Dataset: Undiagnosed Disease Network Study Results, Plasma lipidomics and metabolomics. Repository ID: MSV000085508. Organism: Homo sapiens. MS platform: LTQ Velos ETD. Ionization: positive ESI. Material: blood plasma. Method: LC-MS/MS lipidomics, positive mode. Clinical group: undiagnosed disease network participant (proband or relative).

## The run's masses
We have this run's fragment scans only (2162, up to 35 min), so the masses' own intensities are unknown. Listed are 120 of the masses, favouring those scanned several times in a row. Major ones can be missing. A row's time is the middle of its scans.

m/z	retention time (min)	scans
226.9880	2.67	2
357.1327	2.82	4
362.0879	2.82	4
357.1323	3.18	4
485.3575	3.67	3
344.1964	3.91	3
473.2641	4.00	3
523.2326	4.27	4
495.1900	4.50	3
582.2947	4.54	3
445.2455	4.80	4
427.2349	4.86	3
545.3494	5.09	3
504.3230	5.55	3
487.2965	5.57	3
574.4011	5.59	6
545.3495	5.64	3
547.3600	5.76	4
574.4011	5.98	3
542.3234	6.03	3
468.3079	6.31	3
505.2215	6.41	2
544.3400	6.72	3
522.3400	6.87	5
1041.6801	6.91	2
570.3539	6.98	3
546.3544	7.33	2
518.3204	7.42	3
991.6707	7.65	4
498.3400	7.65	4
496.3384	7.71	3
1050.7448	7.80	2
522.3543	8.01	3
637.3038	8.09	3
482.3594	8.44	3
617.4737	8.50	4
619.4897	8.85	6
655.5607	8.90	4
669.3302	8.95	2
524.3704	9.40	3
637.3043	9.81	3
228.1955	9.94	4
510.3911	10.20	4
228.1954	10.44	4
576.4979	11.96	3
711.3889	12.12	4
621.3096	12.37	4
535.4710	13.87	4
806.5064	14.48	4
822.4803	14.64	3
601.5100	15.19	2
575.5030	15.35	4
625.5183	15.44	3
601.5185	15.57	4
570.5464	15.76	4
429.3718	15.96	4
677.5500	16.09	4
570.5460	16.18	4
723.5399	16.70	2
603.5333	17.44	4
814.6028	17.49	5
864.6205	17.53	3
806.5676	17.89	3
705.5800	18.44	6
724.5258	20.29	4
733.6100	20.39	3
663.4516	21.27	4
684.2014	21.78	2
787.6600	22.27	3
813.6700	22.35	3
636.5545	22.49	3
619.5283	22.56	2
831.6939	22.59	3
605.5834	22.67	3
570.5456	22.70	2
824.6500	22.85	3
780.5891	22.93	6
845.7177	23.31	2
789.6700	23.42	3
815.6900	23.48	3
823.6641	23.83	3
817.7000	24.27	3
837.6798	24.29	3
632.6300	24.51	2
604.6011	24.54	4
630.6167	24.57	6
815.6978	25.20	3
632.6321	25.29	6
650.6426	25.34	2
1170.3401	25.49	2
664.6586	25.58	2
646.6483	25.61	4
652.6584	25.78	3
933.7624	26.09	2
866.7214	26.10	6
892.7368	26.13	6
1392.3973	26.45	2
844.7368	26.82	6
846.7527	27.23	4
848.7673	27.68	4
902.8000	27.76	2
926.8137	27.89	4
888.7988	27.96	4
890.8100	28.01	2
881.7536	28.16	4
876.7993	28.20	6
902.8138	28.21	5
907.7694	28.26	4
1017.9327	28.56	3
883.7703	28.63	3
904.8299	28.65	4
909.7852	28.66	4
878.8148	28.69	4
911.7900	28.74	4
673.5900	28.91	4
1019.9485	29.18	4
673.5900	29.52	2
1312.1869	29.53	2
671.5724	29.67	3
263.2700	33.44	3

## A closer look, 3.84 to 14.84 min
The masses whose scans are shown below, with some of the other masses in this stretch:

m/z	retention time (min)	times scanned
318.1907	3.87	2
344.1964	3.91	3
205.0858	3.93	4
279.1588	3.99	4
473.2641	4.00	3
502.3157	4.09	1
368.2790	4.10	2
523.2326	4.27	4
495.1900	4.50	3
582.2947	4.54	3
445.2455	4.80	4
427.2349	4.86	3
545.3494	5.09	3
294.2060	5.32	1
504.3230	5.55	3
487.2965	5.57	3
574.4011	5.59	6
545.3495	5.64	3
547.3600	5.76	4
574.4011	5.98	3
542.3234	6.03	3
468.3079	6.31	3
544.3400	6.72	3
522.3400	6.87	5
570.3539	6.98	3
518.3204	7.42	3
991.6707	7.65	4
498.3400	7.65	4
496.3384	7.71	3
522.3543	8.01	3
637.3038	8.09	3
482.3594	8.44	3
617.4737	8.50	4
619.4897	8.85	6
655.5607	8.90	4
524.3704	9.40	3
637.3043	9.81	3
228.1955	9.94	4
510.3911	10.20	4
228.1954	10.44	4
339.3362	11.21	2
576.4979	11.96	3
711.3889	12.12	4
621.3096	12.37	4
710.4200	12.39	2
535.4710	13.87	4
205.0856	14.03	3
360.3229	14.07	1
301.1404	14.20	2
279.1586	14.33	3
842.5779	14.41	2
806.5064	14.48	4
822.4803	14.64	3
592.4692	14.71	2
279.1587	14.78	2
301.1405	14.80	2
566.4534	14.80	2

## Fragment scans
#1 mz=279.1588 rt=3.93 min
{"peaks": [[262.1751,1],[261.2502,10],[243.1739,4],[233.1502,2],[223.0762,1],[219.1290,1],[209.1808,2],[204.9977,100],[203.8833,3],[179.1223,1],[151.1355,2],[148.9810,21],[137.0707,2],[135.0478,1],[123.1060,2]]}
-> Composition C16H23O4+; not identified further. This scan alone may not settle the call. Some main peaks are unassigned, so the spectrum may be mixed.

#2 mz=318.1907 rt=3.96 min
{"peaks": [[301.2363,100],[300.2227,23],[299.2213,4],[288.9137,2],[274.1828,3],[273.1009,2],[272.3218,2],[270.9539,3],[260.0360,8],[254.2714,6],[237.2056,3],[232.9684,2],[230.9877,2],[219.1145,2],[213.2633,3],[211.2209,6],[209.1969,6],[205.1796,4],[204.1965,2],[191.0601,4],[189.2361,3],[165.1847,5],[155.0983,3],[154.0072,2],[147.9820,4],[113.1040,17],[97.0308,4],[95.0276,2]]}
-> Ion formula probably C15H28NO6+. This scan alone may not settle the call. Some main peaks are unassigned, so the spectrum may be mixed.

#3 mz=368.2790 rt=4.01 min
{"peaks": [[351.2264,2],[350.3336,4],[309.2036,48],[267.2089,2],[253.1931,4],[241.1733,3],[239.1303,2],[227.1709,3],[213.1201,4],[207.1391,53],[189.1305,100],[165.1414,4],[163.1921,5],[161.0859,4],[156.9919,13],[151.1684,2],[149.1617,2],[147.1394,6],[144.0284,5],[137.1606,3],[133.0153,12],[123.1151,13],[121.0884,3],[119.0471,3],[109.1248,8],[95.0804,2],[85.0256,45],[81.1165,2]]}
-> Ion formula probably C21H38NO4+. Some main peaks are unassigned, so the spectrum may be mixed.

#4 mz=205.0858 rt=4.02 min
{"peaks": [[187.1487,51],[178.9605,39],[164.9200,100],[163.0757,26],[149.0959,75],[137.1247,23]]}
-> Ion formula probably C12H13O3+. This scan alone may not settle the call.

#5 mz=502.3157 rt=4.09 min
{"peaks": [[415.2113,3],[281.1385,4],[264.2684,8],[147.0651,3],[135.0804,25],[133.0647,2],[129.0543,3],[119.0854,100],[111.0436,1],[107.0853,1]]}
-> Candidate ion formulas, none certain: C29H44NO6+, score 0.83. Assuming C29H44NO6+: fragments: 264.2684 C18H34N+, 135.0804 C9H11O+, 119.0854 C9H11+.

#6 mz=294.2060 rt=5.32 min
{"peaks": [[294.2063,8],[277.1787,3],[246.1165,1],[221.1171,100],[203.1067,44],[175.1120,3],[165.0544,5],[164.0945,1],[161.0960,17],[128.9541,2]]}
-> Composition C17H28NO3+; not identified further. Likely class: Benzene and substituted derivatives.
Peak formulas, by exact mass:
  161.0960: C11H13O+
  165.0544: C9H9O3+
  221.1171: C13H17O3+
  294.2063: precursor

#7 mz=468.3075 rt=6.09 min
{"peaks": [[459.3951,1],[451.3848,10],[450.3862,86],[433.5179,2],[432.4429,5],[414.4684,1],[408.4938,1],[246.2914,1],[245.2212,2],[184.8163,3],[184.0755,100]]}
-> Composition C22H47NO7P+; not identified further. Likely class: Glycerophospholipids.
Peak formulas, by exact mass:
  184.0755: C12H10NO+

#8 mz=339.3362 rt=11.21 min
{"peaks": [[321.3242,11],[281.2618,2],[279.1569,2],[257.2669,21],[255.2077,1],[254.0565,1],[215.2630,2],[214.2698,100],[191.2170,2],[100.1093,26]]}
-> Ion formula probably C21H43N2O+. Some main peaks are unassigned, so the spectrum may be mixed.

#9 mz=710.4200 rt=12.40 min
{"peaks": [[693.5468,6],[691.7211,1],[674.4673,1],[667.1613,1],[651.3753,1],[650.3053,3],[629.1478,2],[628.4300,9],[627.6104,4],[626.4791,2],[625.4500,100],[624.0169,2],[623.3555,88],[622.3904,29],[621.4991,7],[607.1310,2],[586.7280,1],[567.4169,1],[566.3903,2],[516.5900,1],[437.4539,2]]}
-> Candidate ion formulas, none certain: C34H65NO12P+, score 0.12.

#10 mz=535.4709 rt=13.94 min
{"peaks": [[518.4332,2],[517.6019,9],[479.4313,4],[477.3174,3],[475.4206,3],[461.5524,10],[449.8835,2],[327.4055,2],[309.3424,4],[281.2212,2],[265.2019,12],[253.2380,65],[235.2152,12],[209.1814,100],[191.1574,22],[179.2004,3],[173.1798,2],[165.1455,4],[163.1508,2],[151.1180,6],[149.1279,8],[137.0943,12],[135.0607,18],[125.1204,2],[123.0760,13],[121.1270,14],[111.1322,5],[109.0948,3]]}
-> Composition C34H63O4+; not identified further. This scan alone may not settle the call. Some main peaks are unassigned, so the spectrum may be mixed.

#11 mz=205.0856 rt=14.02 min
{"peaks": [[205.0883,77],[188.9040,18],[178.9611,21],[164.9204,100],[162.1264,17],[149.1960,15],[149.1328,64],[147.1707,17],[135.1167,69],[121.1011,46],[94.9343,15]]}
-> Composition C12H13O3+; not identified further. This scan alone may not settle the call.

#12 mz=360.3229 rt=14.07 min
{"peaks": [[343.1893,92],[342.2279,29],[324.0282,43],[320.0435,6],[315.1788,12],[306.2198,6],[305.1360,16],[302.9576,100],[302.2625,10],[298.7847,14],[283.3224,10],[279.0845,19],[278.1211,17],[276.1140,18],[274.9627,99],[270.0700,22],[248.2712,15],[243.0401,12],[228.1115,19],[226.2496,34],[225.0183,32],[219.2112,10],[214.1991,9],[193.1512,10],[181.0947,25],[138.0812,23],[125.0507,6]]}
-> Ion formula probably C22H43NNaO+. Another ion of the same compound would help confirm this. Some main peaks are unassigned, so the spectrum may be mixed.

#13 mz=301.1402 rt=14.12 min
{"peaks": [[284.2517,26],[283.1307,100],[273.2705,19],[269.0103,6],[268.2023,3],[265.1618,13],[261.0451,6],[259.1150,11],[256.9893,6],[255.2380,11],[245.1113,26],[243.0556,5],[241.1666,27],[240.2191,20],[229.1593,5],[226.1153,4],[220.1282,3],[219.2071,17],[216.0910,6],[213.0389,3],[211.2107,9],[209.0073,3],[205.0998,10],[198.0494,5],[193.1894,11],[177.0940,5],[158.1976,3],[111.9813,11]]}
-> Ion formula probably C16H22NaO4+. Some main peaks are unassigned, so the spectrum may be mixed.

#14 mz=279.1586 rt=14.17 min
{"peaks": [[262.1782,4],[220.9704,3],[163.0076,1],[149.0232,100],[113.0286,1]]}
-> Likely formula C16H22O4 ([M+H]+, ion C16H23O4+). Likely class: Benzene and substituted derivatives.
Peak formulas, by exact mass:
  149.0232: C8H5O3+

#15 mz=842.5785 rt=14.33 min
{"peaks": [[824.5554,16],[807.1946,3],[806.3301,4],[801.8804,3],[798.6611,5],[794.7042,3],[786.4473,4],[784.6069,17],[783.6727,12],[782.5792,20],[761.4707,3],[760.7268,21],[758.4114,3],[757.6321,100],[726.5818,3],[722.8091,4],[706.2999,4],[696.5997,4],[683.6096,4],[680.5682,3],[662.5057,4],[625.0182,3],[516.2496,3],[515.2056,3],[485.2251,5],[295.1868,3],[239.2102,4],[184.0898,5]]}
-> Ion formula probably C50H76N5O6+. Another ion of the same compound would help confirm this. Some main peaks are unassigned, so the spectrum may be mixed.

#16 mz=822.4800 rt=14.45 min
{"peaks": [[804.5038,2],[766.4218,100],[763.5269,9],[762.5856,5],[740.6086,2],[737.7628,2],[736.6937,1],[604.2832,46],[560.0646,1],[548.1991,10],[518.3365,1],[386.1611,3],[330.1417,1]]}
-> Tentatively Irganox 3114, CC(C)(C)c1cc(Cn2c(=O)n(Cc3cc(C(C)(C)C)c(O)c(C(C)(C)C)c3)c(=O)n(Cc3cc(C(C)(C)C)c(O)c(C(C)(C)C)c3)c2=O)cc(C(C)(C)C)c1O or a related isomer (C48H69N3O6, [M+K]+). Another ion of the same compound would help confirm this.
Peak formulas, by exact mass:
  604.2832: C37H43KNO4+
  766.4218: C44H61KN3O6+

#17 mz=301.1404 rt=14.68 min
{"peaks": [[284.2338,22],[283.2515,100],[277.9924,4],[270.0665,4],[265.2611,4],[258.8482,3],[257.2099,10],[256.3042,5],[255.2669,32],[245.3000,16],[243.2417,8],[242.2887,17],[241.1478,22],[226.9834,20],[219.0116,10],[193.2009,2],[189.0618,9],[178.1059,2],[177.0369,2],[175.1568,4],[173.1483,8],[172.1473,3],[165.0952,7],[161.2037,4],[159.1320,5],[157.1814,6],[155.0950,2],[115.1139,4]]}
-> Composition C16H22NaO4+; not identified further. Another ion of the same compound would help confirm this. Some main peaks are unassigned, so the spectrum may be mixed.

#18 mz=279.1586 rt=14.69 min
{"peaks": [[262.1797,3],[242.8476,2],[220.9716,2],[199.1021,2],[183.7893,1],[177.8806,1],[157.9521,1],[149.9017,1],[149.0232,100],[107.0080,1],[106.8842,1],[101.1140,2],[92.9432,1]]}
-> Likely formula C16H22O4 ([M+H]+, ion C16H23O4+). Likely class: Benzene and substituted derivatives. This scan alone may not settle the call.
Peak formulas, by exact mass:
  149.0232: C8H5O3+
Chance of each structure for C16H22O4 [M+H]+:
  Dibutyl phthalate, CCCCOC(=O)c1ccccc1C(=O)OCCCC (0.25)
  Diisobutyl phthalate, CC(C)COC(=O)c1ccccc1C(=O)OCC(C)C (0.06)
  Octyl hydrogen phthalate, CCCCCCCCOC(=O)c1ccccc1C(=O)O (0.06)
  other (0.63)

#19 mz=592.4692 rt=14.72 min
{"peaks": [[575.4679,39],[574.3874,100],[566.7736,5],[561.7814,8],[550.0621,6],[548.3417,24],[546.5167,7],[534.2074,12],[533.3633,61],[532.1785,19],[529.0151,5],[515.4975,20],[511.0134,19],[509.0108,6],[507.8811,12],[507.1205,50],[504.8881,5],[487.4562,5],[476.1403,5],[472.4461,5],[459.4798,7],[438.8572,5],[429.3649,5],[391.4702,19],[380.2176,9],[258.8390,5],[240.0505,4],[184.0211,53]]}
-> Composition C32H67NO6P+; not identified further. This scan alone may not settle the call. Some main peaks are unassigned, so the spectrum may be mixed.

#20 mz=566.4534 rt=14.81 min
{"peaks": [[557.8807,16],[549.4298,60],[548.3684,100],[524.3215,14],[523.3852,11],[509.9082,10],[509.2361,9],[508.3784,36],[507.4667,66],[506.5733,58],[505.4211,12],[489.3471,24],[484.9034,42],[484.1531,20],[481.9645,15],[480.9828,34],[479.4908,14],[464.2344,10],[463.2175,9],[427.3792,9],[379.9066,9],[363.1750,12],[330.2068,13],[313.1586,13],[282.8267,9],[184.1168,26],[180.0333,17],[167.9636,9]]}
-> Composition C30H65NO6P+; not identified further. This scan alone may not settle the call.

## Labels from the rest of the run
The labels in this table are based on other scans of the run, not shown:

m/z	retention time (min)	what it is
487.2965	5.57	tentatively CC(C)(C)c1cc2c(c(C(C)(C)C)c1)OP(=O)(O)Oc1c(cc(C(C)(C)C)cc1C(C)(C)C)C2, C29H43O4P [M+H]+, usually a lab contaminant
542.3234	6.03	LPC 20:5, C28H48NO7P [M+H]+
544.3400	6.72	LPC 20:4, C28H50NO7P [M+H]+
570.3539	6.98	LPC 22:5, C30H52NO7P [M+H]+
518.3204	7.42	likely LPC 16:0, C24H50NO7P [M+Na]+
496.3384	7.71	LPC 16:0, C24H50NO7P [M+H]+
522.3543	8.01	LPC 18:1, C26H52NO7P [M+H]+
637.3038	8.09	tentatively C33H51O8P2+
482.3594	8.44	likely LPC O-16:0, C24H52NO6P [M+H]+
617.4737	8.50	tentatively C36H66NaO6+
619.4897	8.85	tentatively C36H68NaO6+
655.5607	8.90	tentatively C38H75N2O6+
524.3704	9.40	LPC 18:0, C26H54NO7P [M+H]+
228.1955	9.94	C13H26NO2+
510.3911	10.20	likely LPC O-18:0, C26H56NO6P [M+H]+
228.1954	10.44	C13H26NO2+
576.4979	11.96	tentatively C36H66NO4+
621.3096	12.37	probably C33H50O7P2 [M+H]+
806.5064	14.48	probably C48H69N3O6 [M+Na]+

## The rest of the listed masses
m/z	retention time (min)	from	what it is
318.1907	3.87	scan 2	tentatively C15H28NO6+ (the spectrum may be mixed)
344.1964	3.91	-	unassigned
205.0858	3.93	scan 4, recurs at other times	tentatively C12H13O3+ (perhaps background, or a peak's tail)
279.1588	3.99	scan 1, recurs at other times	probably C16H23O4+ (the spectrum may be mixed) (perhaps background, or a peak's tail)
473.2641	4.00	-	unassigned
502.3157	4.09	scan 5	unassigned
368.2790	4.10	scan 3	tentatively C21H38NO4+ (the spectrum may be mixed)
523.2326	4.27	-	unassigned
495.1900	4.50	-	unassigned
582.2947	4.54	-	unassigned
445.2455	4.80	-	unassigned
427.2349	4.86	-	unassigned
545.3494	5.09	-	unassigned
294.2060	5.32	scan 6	C17H28NO3+
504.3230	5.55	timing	probably [M+NH4]+ of the molecule that gives 487.2965 (C29H43O4P), usually a lab contaminant
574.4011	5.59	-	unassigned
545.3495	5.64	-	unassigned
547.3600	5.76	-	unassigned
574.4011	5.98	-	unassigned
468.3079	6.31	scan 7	C22H47NO7P+
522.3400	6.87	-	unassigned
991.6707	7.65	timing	probably [2M+H]+ of the molecule that gives 496.3384 (LPC 16:0)
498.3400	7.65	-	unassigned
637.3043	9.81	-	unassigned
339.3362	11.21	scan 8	tentatively C21H43N2O+ (the spectrum may be mixed)
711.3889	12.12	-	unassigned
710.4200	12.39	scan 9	unassigned
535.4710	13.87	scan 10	probably C34H63O4+ (the spectrum may be mixed)
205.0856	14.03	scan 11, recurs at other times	probably C12H13O3+ (perhaps background, or a peak's tail)
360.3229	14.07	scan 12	tentatively C22H43NNaO+ (the spectrum may be mixed)
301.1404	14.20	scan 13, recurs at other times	tentatively C16H22NaO4+ (the spectrum may be mixed) (perhaps background, or a peak's tail)
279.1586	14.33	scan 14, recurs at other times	probably C16H22O4 [M+H]+ (perhaps background, or a peak's tail)
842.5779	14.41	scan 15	tentatively C50H76N5O6+ (the spectrum may be mixed)
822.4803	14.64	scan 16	tentatively Irganox 3114 or an isomer, C48H69N3O6 [M+K]+, usually a lab contaminant
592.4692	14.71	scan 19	probably C32H67NO6P+ (the spectrum may be mixed)
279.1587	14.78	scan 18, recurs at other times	probably C16H22O4 [M+H]+ (perhaps background, or a peak's tail)
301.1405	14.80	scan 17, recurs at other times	probably C16H22NaO4+ (the spectrum may be mixed) (perhaps background, or a peak's tail)
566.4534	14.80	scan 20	probably C30H65NO6P+

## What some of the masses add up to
- At 5.57 min, 2 masses probably come from one molecule, tentatively CC(C)(C)c1cc2c(c(C(C)(C)C)c1)OP(=O)(O)Oc1c(cc(C(C)(C)C)cc1C(C)(C)C)C2 (C29H43O4P), usually a lab contaminant: 487.2965 [M+H]+ and 504.3230 [M+NH4]+.
- At 7.71 min, 2 masses probably come from one molecule, LPC 16:0 (C24H50NO7P): 496.3384 [M+H]+ and 991.6707 [2M+H]+.